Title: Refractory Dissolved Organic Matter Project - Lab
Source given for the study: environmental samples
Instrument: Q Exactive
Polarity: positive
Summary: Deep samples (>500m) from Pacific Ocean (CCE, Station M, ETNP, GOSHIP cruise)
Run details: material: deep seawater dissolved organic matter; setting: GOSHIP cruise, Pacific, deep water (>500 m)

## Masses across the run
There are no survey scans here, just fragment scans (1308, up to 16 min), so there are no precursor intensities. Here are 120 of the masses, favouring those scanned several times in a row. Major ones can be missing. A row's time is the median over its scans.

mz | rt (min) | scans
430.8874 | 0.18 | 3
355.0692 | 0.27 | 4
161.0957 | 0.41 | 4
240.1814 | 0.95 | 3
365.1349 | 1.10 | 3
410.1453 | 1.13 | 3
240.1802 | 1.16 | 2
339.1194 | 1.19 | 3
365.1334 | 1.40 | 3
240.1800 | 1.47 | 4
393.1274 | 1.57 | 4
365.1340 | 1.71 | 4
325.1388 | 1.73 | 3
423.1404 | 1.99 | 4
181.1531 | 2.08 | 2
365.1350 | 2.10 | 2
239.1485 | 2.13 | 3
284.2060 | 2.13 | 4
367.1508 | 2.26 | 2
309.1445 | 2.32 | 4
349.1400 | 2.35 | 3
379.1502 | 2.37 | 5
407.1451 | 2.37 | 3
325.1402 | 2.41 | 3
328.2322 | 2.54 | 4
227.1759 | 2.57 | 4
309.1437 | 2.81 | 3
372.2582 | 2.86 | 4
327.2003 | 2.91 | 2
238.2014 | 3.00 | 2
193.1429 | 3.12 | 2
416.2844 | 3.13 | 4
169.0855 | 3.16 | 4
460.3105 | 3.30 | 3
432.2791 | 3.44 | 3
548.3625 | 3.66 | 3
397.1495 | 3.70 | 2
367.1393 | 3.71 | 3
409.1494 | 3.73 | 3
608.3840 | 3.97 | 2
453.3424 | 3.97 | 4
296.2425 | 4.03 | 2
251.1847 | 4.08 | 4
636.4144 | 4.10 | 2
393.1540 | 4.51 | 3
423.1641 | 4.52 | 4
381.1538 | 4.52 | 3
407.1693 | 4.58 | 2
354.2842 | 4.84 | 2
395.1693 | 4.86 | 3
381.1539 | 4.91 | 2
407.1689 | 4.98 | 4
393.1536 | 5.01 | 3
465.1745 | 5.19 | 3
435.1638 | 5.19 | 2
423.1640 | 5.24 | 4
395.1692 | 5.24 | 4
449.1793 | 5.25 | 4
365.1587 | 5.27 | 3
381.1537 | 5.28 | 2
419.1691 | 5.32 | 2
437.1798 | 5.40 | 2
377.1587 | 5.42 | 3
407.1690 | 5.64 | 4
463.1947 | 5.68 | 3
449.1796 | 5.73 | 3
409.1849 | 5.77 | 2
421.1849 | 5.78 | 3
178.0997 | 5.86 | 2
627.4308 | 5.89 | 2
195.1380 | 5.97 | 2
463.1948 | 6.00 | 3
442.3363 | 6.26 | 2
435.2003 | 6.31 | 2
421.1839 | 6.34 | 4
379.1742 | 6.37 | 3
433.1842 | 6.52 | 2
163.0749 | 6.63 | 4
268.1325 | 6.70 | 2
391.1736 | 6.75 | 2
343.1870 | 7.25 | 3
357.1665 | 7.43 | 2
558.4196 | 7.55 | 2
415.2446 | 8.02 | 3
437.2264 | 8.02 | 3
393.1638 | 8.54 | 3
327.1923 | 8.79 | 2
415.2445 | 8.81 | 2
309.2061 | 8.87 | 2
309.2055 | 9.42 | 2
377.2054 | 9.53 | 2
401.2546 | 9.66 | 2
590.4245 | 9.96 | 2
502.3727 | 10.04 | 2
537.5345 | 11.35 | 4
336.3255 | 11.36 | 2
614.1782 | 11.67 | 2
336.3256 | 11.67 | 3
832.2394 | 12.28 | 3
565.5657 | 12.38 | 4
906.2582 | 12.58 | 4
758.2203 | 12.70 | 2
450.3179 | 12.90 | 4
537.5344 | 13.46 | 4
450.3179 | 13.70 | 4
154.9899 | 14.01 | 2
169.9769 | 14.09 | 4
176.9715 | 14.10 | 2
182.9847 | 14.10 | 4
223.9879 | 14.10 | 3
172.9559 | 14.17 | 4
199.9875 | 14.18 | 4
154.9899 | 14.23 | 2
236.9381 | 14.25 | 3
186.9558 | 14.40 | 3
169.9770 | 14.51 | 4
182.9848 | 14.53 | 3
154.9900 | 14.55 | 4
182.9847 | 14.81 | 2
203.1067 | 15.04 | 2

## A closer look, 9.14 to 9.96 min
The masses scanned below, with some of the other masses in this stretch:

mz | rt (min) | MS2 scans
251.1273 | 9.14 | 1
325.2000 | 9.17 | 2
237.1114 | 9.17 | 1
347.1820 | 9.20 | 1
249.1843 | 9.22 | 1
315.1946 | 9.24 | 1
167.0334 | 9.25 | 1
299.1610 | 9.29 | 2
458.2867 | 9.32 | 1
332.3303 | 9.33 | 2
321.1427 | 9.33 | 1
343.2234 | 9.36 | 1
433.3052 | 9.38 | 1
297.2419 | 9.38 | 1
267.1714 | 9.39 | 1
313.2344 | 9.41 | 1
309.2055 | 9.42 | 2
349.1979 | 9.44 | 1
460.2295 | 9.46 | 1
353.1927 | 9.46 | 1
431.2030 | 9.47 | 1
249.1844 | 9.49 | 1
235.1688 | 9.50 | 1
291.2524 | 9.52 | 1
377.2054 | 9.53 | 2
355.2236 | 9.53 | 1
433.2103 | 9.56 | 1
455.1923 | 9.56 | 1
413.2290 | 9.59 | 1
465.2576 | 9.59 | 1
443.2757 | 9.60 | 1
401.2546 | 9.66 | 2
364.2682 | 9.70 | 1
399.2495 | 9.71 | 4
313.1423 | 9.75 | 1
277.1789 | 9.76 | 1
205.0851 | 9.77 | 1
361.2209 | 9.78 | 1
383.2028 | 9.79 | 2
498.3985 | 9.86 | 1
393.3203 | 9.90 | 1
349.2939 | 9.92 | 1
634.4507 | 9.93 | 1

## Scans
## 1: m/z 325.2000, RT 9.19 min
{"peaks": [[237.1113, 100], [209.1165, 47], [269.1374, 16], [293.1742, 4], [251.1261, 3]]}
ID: Tentative composition C18H29O5+. Confidence 0.84.
Peak formulas, by exact mass:
  209.1165 C12H17O3+
  237.1113 C13H17O4+ loss of C5H12O
  269.1374 C14H21O5+ loss of C4H8

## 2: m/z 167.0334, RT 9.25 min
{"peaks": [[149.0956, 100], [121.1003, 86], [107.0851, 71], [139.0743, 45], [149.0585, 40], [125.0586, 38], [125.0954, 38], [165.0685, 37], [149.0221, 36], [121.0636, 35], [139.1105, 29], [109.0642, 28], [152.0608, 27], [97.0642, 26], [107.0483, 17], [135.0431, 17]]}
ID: C8H7O4+; most likely C8H6O4 as [M+H]+. No structure assigned.

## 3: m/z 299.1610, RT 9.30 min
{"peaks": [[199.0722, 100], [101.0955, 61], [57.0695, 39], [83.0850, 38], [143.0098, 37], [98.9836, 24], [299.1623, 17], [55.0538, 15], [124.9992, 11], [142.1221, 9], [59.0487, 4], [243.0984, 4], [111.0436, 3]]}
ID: Putatively Bis(2-butoxyethyl) hydrogen phosphate (C12H27O6P, [M+H]+): CCCCOCCOP(=O)(O)OCCOCCCC.
Peak formulas, by exact mass:
  55.0538 C4H7+
  57.0695 C4H9+
  59.0487 C3H7O+
  83.0850 C6H11+
  98.9836 H4O4P+
  101.0955 C6H13O+
  143.0098 C2H8O5P+
  199.0722 C6H16O5P+
  243.0984 C8H20O6P+ loss of C4H8
  299.1623 C12H28O6P+ precursor

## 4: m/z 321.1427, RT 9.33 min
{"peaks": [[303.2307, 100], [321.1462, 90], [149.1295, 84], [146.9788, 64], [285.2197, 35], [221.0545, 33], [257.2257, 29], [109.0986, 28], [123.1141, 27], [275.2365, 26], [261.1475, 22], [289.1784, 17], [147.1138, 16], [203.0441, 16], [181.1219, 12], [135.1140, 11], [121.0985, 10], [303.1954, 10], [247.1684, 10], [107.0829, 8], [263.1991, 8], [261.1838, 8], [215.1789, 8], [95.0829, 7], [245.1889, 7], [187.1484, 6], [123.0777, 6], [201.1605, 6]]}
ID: Tentative composition C12H27NaO6P+. The call may need more than this one scan.

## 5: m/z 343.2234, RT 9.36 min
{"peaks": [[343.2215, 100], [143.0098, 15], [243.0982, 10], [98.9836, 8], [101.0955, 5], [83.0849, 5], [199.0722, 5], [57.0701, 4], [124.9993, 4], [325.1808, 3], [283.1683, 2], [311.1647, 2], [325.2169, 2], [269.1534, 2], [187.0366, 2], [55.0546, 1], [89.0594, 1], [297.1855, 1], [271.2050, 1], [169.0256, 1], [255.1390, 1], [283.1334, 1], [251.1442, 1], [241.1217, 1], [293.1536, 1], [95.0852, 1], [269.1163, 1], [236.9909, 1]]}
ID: Tentative composition C20H32NaO3+. Confidence 0.60.
Peak formulas, by exact mass:
  55.0546 C4H7+
  57.0701 C4H9+
  83.0849 C6H11+
  95.0852 C7H11+
  101.0955 C6H13O+
  143.0098 C7H4NaO2+
  187.0366 C9H8NaO3+
  199.0722 C11H12NaO2+
  243.0982 C13H16NaO3+
  271.2050 C19H27O+
  343.2215 C20H32NaO3+ precursor

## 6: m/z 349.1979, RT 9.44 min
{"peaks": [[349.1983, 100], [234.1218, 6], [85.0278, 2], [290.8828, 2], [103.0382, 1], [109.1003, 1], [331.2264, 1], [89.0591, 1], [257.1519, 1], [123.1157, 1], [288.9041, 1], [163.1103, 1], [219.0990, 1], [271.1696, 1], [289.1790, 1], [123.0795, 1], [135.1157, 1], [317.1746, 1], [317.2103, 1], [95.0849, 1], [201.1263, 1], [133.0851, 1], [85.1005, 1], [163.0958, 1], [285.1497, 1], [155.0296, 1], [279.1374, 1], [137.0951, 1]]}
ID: Tentative composition C18H30NaO5+. Another ion of the same compound would help confirm this. Confidence 0.89.
Peak formulas, by exact mass:
  85.0278 C4H5O2+
  85.1005 C6H13+
  95.0849 C7H11+
  103.0382 C4H7O3+
  109.1003 C8H13+
  123.0795 C8H11O+
  123.1157 C9H15+
  135.1157 C10H15+
  137.0951 C9H13O+
  163.0958 C7H15O4+
  163.1103 C11H15O+
  219.0990 C11H16NaO3+
  257.1519 C17H21O2+
  289.1790 C18H25O3+
  349.1983 C18H30NaO5+ precursor

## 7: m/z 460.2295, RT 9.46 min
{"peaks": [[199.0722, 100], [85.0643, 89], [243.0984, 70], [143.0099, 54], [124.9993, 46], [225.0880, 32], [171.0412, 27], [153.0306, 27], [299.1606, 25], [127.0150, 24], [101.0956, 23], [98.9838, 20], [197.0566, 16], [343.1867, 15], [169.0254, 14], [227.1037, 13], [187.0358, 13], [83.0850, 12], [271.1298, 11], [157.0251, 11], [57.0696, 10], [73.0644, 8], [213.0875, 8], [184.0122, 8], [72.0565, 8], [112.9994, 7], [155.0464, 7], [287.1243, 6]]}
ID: Candidate ion formulas, none certain: C18H39NO10P+, score 0.83; C23H35NNaO7+, score 0.12. Assuming C18H39NO10P+: assigned ions: 343.1867 C14H32O7P+, 299.1606 C12H28O6P+, 287.1243 C10H24O7P+, 271.1298 C10H24O6P+, 243.0984 C8H20O6P+, 227.1037 C8H20O5P+, 225.0880 C8H18O5P+, 213.0875 C7H18O5P+, 199.0722 C6H16O5P+, 197.0566 C6H14O5P+, 187.0358 C4H12O6P+, 171.0412 C4H12O5P+, 169.0254 C4H10O5P+, 157.0251 C3H10O5P+, 155.0464 C4H12O4P+, 153.0306 C4H10O4P+, 143.0099 C2H8O5P+, 127.0150 C2H8O4P+, 124.9993 C2H6O4P+, 112.9994 CH6O4P+, 101.0956 C6H13O+, 98.9838 H4O4P+, 85.0643 C5H9O+, 83.0850 C6H11+, 73.0644 C4H9O+, 57.0696 C4H9+.

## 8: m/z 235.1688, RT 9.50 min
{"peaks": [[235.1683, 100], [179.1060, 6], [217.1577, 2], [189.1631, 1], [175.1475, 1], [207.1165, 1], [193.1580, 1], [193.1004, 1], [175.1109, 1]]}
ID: Ion formula C15H23O2+; adduct and structure open. Confidence 0.99.
Peak formulas, by exact mass:
  175.1109 C12H15O+ loss of C3H8O
  175.1475 C13H19+ loss of C2H4O2
  179.1060 C11H15O2+ loss of C4H8
  189.1631 C14H21+ loss of CH2O2
  193.1580 C13H21O+ loss of C2H2O
  217.1577 C15H21O+ loss of H2O
  235.1683 C15H23O2+ precursor

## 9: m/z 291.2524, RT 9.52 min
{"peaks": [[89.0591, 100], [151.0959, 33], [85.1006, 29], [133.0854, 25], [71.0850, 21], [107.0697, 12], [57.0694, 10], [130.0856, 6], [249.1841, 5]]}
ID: C16H35O4+; most likely C16H34O4 as [M+H]+. No structure assigned. Confidence 0.97.
Peak formulas, by exact mass:
  57.0694 C4H9+
  71.0850 C5H11+
  85.1006 C6H13+
  107.0697 C4H11O3+
  151.0959 C6H15O4+

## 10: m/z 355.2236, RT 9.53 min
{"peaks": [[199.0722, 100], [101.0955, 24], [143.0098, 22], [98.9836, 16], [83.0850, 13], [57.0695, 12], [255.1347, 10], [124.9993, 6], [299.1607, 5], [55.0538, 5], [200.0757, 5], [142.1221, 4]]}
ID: C16H36O6P+; most likely C16H35O6P as [M+H]+. No structure assigned. Confidence 0.99. Likely class: Organic phosphoric acids and derivatives.
Peak formulas, by exact mass:
  55.0538 C4H7+
  57.0695 C4H9+
  83.0850 C6H11+
  98.9836 H4O4P+
  101.0955 C6H13O+
  124.9993 C2H6O4P+
  143.0098 C2H8O5P+
  199.0722 C6H16O5P+
  255.1347 C10H24O5P+
  299.1607 C12H28O6P+ loss of C4H8
Structure candidates for C16H35O6P [M+H]+, most likely first:
  0.22 CCCCOCCOP(=O)(OCCCC)OCCOCCCC (in silico)
  0.78 other

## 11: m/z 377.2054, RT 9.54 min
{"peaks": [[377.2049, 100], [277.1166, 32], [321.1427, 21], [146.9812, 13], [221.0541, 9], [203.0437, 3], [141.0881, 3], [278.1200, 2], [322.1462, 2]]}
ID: Elutes with scan 10, and together they fit one molecule, C16H35O6P, as [M+H]+ there and [M+Na]+ here. So this ion is probably C16H35NaO6P+.
Peak formulas, by exact mass:
  141.0881 C6H14NaO2+
  146.9812 C2H5NaO4P+
  203.0437 C6H13NaO4P+
  221.0541 C6H15NaO5P+
  277.1166 C10H23NaO5P+
  321.1427 C12H27NaO6P+ loss of C4H8
  377.2049 C16H35NaO6P+ precursor
Structure candidates for C16H35O6P [M+Na]+, most likely first:
  0.22 CCCCOCCOP(=O)(OCCCC)OCCOCCCC (in silico)
  0.78 other

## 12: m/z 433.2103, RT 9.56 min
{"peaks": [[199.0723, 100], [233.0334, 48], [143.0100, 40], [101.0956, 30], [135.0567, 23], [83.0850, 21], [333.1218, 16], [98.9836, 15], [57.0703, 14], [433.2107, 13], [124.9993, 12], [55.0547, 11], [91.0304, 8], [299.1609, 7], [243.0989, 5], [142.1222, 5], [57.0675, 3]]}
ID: Small ions: 101.0956 C6H13O+, 83.0850 C6H11+. Candidate ion formulas, none certain: C17H39O8P2+, score 0.18.

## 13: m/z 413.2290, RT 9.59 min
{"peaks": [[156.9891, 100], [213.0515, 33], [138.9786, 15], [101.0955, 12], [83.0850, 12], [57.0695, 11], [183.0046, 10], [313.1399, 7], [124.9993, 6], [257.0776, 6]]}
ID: C18H38O8P+; most likely C18H37O8P as [M+H]+. No structure assigned. Confidence 0.93.
Peak formulas, by exact mass:
  57.0695 C4H9+
  83.0850 C6H11+
  101.0955 C6H13O+
  124.9993 C2H6O4P+
  138.9786 C2H4O5P+
  156.9891 C2H6O6P+
  183.0046 C4H8O6P+
  213.0515 C6H14O6P+
  257.0776 C8H18O7P+
  313.1399 C12H26O7P+
Structure candidates for C18H37O8P [M+H]+, most likely first:
  0.17 CCCCOCCOP(=O)(OCCOCCCC)OCC(=O)OCCCC (in silico)
  0.83 other

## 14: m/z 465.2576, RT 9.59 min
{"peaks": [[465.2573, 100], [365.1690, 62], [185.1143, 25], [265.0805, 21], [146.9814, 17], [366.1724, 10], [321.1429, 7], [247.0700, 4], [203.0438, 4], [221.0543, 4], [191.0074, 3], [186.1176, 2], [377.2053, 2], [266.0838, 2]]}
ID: Level 3: related to the [M+Na]+ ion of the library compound, CCCCOCCOP(=O)(OCCOCCCC)OCCOCCC(C)O, with +C2H4 (+28.0313 Da). (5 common, 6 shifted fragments) That gives C20H43O8P ([M+Na]+). Treat the relationship as a lead only.
Peak formulas, by exact mass:
  146.9814 C2H5NaO4P+
  185.1143 C8H18NaO3+
  203.0438 C6H13NaO4P+
  221.0543 C6H15NaO5P+
  247.0700 C8H17NaO5P+
  265.0805 C8H19NaO6P+
  321.1429 C12H27NaO6P+
  365.1690 C14H31NaO7P+
  465.2573 C20H43NaO8P+ precursor

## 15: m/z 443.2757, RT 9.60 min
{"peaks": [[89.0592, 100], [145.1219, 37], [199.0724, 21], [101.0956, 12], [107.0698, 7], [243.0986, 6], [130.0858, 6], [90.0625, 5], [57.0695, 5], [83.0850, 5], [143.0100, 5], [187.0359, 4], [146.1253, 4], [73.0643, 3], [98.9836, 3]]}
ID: Elutes with scan 14, and the two masses fit one molecule, C20H43O8P, as [M+Na]+ there and [M+H]+ here. That would make the ion C20H44O8P+.
Peak formulas, by exact mass:
  57.0695 C4H9+
  83.0850 C6H11+
  89.0592 C4H9O2+
  101.0956 C6H13O+
  107.0698 C4H11O3+
  143.0100 C2H8O5P+
  145.1219 C8H17O2+
  187.0359 C4H12O6P+
  199.0724 C6H16O5P+
  243.0986 C8H20O6P+
Structure candidates for C20H43O8P [M+H]+, most likely first:
  0.09 CCCCOCCOCCOP(=O)(OCCOCCCC)OCCOCCCC (in silico)
  0.08 CCCCOCCOCCOP(=O)(OCCCC)OCCOCCOCCCC (in silico)
  0.83 other

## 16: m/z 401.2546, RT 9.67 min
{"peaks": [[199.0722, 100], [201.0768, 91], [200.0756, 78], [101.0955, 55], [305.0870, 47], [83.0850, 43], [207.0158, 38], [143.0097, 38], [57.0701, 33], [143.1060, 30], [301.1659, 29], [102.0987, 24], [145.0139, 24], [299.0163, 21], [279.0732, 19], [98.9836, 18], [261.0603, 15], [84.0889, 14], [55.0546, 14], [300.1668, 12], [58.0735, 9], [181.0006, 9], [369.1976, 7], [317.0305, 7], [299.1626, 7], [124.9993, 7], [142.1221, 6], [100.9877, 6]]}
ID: Small ions: 143.1060 C8H15O2+, 142.1221 C8H16NO+, 101.0955 C6H13O+, 83.0850 C6H11+, 57.0701 C4H9+, 55.0546 C4H7+.

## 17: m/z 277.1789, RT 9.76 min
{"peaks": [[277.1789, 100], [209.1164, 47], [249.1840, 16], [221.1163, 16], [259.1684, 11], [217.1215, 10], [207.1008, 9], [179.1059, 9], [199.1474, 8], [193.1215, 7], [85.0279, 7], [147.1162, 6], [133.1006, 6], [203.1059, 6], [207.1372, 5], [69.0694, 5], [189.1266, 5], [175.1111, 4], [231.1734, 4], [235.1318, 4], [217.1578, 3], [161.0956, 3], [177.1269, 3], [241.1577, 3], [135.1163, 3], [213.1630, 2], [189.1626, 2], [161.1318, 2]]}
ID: Ion formula C17H25O3+; adduct and structure open. Confidence 0.99.
Peak formulas, by exact mass:
  69.0694 C5H9+
  85.0279 C4H5O2+
  133.1006 C10H13+
  135.1163 C10H15+
  147.1162 C11H15+
  161.0956 C11H13O+
  161.1318 C12H17+
  175.1111 C12H15O+
  177.1269 C12H17O+
  179.1059 C11H15O2+ loss of C6H10O
  189.1266 C13H17O+ loss of C4H8O2
  189.1626 C14H21+ loss of C3H4O3
  193.1215 C12H17O2+ loss of C5H8O
  199.1474 C15H19+ loss of C2H6O3
  203.1059 C13H15O2+ loss of C4H10O
  207.1008 C12H15O3+ loss of C5H10
  207.1372 C13H19O2+ loss of C4H6O
  209.1164 C12H17O3+ loss of C5H8
  213.1630 C16H21+ loss of CH2O2 + H2O
  217.1215 C14H17O2+ loss of C3H8O
  217.1578 C15H21O+ loss of C2H4O2
  221.1163 C13H17O3+ loss of C4H8
  231.1734 C16H23O+ loss of CH2O2
  235.1318 C14H19O3+ loss of C3H6
  241.1577 C17H21O+ loss of 2 H2O
  249.1840 C16H25O2+ loss of CO
  259.1684 C17H23O2+ loss of H2O
  277.1789 C17H25O3+ precursor

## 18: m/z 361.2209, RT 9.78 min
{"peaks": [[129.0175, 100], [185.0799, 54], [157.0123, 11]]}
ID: C18H32O7, seen as [M+H]+. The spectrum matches Tributyl citrate, CCCCOC(=O)C(O)(CC(=O)OCCCC)CC(=O)OCCCC (MSI level 2).
Peak formulas, by exact mass:
  129.0175 C5H5O4+
  157.0123 C6H5O5+
  185.0799 C9H13O4+

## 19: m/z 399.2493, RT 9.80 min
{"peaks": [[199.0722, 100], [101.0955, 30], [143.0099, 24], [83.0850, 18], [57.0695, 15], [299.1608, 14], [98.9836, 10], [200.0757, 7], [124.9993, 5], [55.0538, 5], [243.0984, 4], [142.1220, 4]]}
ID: [M+H]+ of Tri(butoxyethyl)phosphate (C18H39O7P); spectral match. CCCCOCCOP(=O)(OCCOCCCC)OCCOCCCC No standard was run, so an isomer is possible.
Peak formulas, by exact mass:
  57.0695 C4H9+
  83.0850 C6H11+
  98.9836 H4O4P+
  101.0955 C6H13O+
  124.9993 C2H6O4P+
  143.0099 C2H8O5P+
  199.0722 C6H16O5P+
  243.0984 C8H20O6P+
  299.1608 C12H28O6P+

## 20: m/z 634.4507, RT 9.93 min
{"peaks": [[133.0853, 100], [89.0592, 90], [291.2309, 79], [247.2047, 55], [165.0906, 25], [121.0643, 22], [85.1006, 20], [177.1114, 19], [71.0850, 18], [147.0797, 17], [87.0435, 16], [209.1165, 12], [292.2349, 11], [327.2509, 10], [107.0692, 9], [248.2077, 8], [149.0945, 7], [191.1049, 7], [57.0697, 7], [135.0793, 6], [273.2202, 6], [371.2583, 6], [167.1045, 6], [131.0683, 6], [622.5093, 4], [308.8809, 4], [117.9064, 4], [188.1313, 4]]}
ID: [M+NH4]+ of C33H60O10. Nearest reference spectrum Nonoxynol-9, CCCCCCCCCc1ccc(OCCOCCOCCOCCOCCOCCOCCOCCOCCO)cc1; the fit is partial, so an isomer is as likely.
Peak formulas, by exact mass:
  57.0697 C4H9+
  71.0850 C5H11+
  85.1006 C6H13+
  87.0435 C4H7O2+
  89.0592 C4H9O2+
  107.0692 C4H11O3+
  121.0643 C8H9O+
  133.0853 C6H13O3+
  135.0793 C9H11O+
  147.0797 C10H11O+
  149.0945 C10H13O+
  165.0906 C10H13O2+
  177.1114 C8H17O4+
  191.1049 C12H15O2+
  209.1165 C12H17O3+
  247.2047 C17H27O+
  273.2202 C19H29O+
  291.2309 C19H31O2+

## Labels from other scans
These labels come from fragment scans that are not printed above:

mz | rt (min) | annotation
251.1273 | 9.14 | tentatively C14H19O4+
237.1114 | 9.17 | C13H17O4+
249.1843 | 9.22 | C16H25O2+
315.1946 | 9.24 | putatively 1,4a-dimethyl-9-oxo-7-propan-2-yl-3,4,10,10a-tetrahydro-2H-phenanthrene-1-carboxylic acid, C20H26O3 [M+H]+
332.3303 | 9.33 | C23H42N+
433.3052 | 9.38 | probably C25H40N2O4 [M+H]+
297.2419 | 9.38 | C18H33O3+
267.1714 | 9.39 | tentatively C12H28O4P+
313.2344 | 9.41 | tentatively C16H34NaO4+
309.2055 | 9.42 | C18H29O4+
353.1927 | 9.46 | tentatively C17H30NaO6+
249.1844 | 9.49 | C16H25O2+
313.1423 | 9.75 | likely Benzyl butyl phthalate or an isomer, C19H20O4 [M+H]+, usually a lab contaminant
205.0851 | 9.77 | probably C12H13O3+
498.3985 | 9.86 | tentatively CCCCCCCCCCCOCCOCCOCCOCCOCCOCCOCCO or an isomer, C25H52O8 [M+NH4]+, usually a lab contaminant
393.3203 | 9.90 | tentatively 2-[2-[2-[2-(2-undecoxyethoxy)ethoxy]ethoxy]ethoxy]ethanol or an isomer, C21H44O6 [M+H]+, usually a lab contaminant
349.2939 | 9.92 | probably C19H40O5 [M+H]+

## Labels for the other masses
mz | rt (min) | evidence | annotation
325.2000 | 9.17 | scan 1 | tentatively C18H29O5+
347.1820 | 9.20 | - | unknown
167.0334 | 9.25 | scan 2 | probably C8H6O4 [M+H]+
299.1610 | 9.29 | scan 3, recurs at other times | putatively Bis(2-butoxyethyl) hydrogen phosphate, C12H27O6P [M+H]+, usually a lab contaminant (perhaps background, or a peak's tail)
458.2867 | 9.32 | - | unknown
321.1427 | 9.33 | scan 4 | tentatively C12H27NaO6P+
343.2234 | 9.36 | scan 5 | tentatively C20H32NaO3+
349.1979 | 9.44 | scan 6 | tentatively C18H30NaO5+
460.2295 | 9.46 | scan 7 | unknown
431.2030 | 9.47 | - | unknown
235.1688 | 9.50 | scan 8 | C15H23O2+
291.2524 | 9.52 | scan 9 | probably C16H34O4 [M+H]+
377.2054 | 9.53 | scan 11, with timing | probably [M+Na]+ of the molecule that gives 355.2236 (C16H35O6P)
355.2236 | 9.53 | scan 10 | probably C16H35O6P [M+H]+
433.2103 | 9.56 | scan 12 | unknown
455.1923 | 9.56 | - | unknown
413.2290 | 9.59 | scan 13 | probably C18H37O8P [M+H]+
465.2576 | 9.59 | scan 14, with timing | probably [M+Na]+ of the molecule that gives 443.2757 (C20H43O8P)
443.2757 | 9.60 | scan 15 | probably C20H43O8P [M+H]+
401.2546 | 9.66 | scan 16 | unknown
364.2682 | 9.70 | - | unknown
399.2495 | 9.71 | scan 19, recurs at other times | putatively Tri(butoxyethyl)phosphate, C18H39O7P [M+H]+, usually a lab contaminant (perhaps background, or a peak's tail)
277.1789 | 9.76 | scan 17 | C17H25O3+
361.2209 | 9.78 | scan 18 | putatively Tributyl citrate, C18H32O7 [M+H]+, usually a lab contaminant
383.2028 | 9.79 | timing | probably [M+Na]+ of the molecule that gives 361.2209 (putatively Tributyl citrate), usually a lab contaminant
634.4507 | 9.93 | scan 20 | tentatively Nonoxynol-9 or an isomer, C33H60O10 [M+NH4]+, usually a lab contaminant

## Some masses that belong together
- At 9.53 min, 2 masses probably come from one molecule, C16H35O6P: 355.2236 [M+H]+ and 377.2054 [M+Na]+.
- At 9.60 min, 2 masses probably come from one molecule, C20H43O8P: 443.2757 [M+H]+ and 465.2576 [M+Na]+.
- At 9.78 min, 2 masses probably come from one molecule, putatively Tributyl citrate (C18H32O7), usually a lab contaminant: 361.2209 [M+H]+ and 383.2028 [M+Na]+.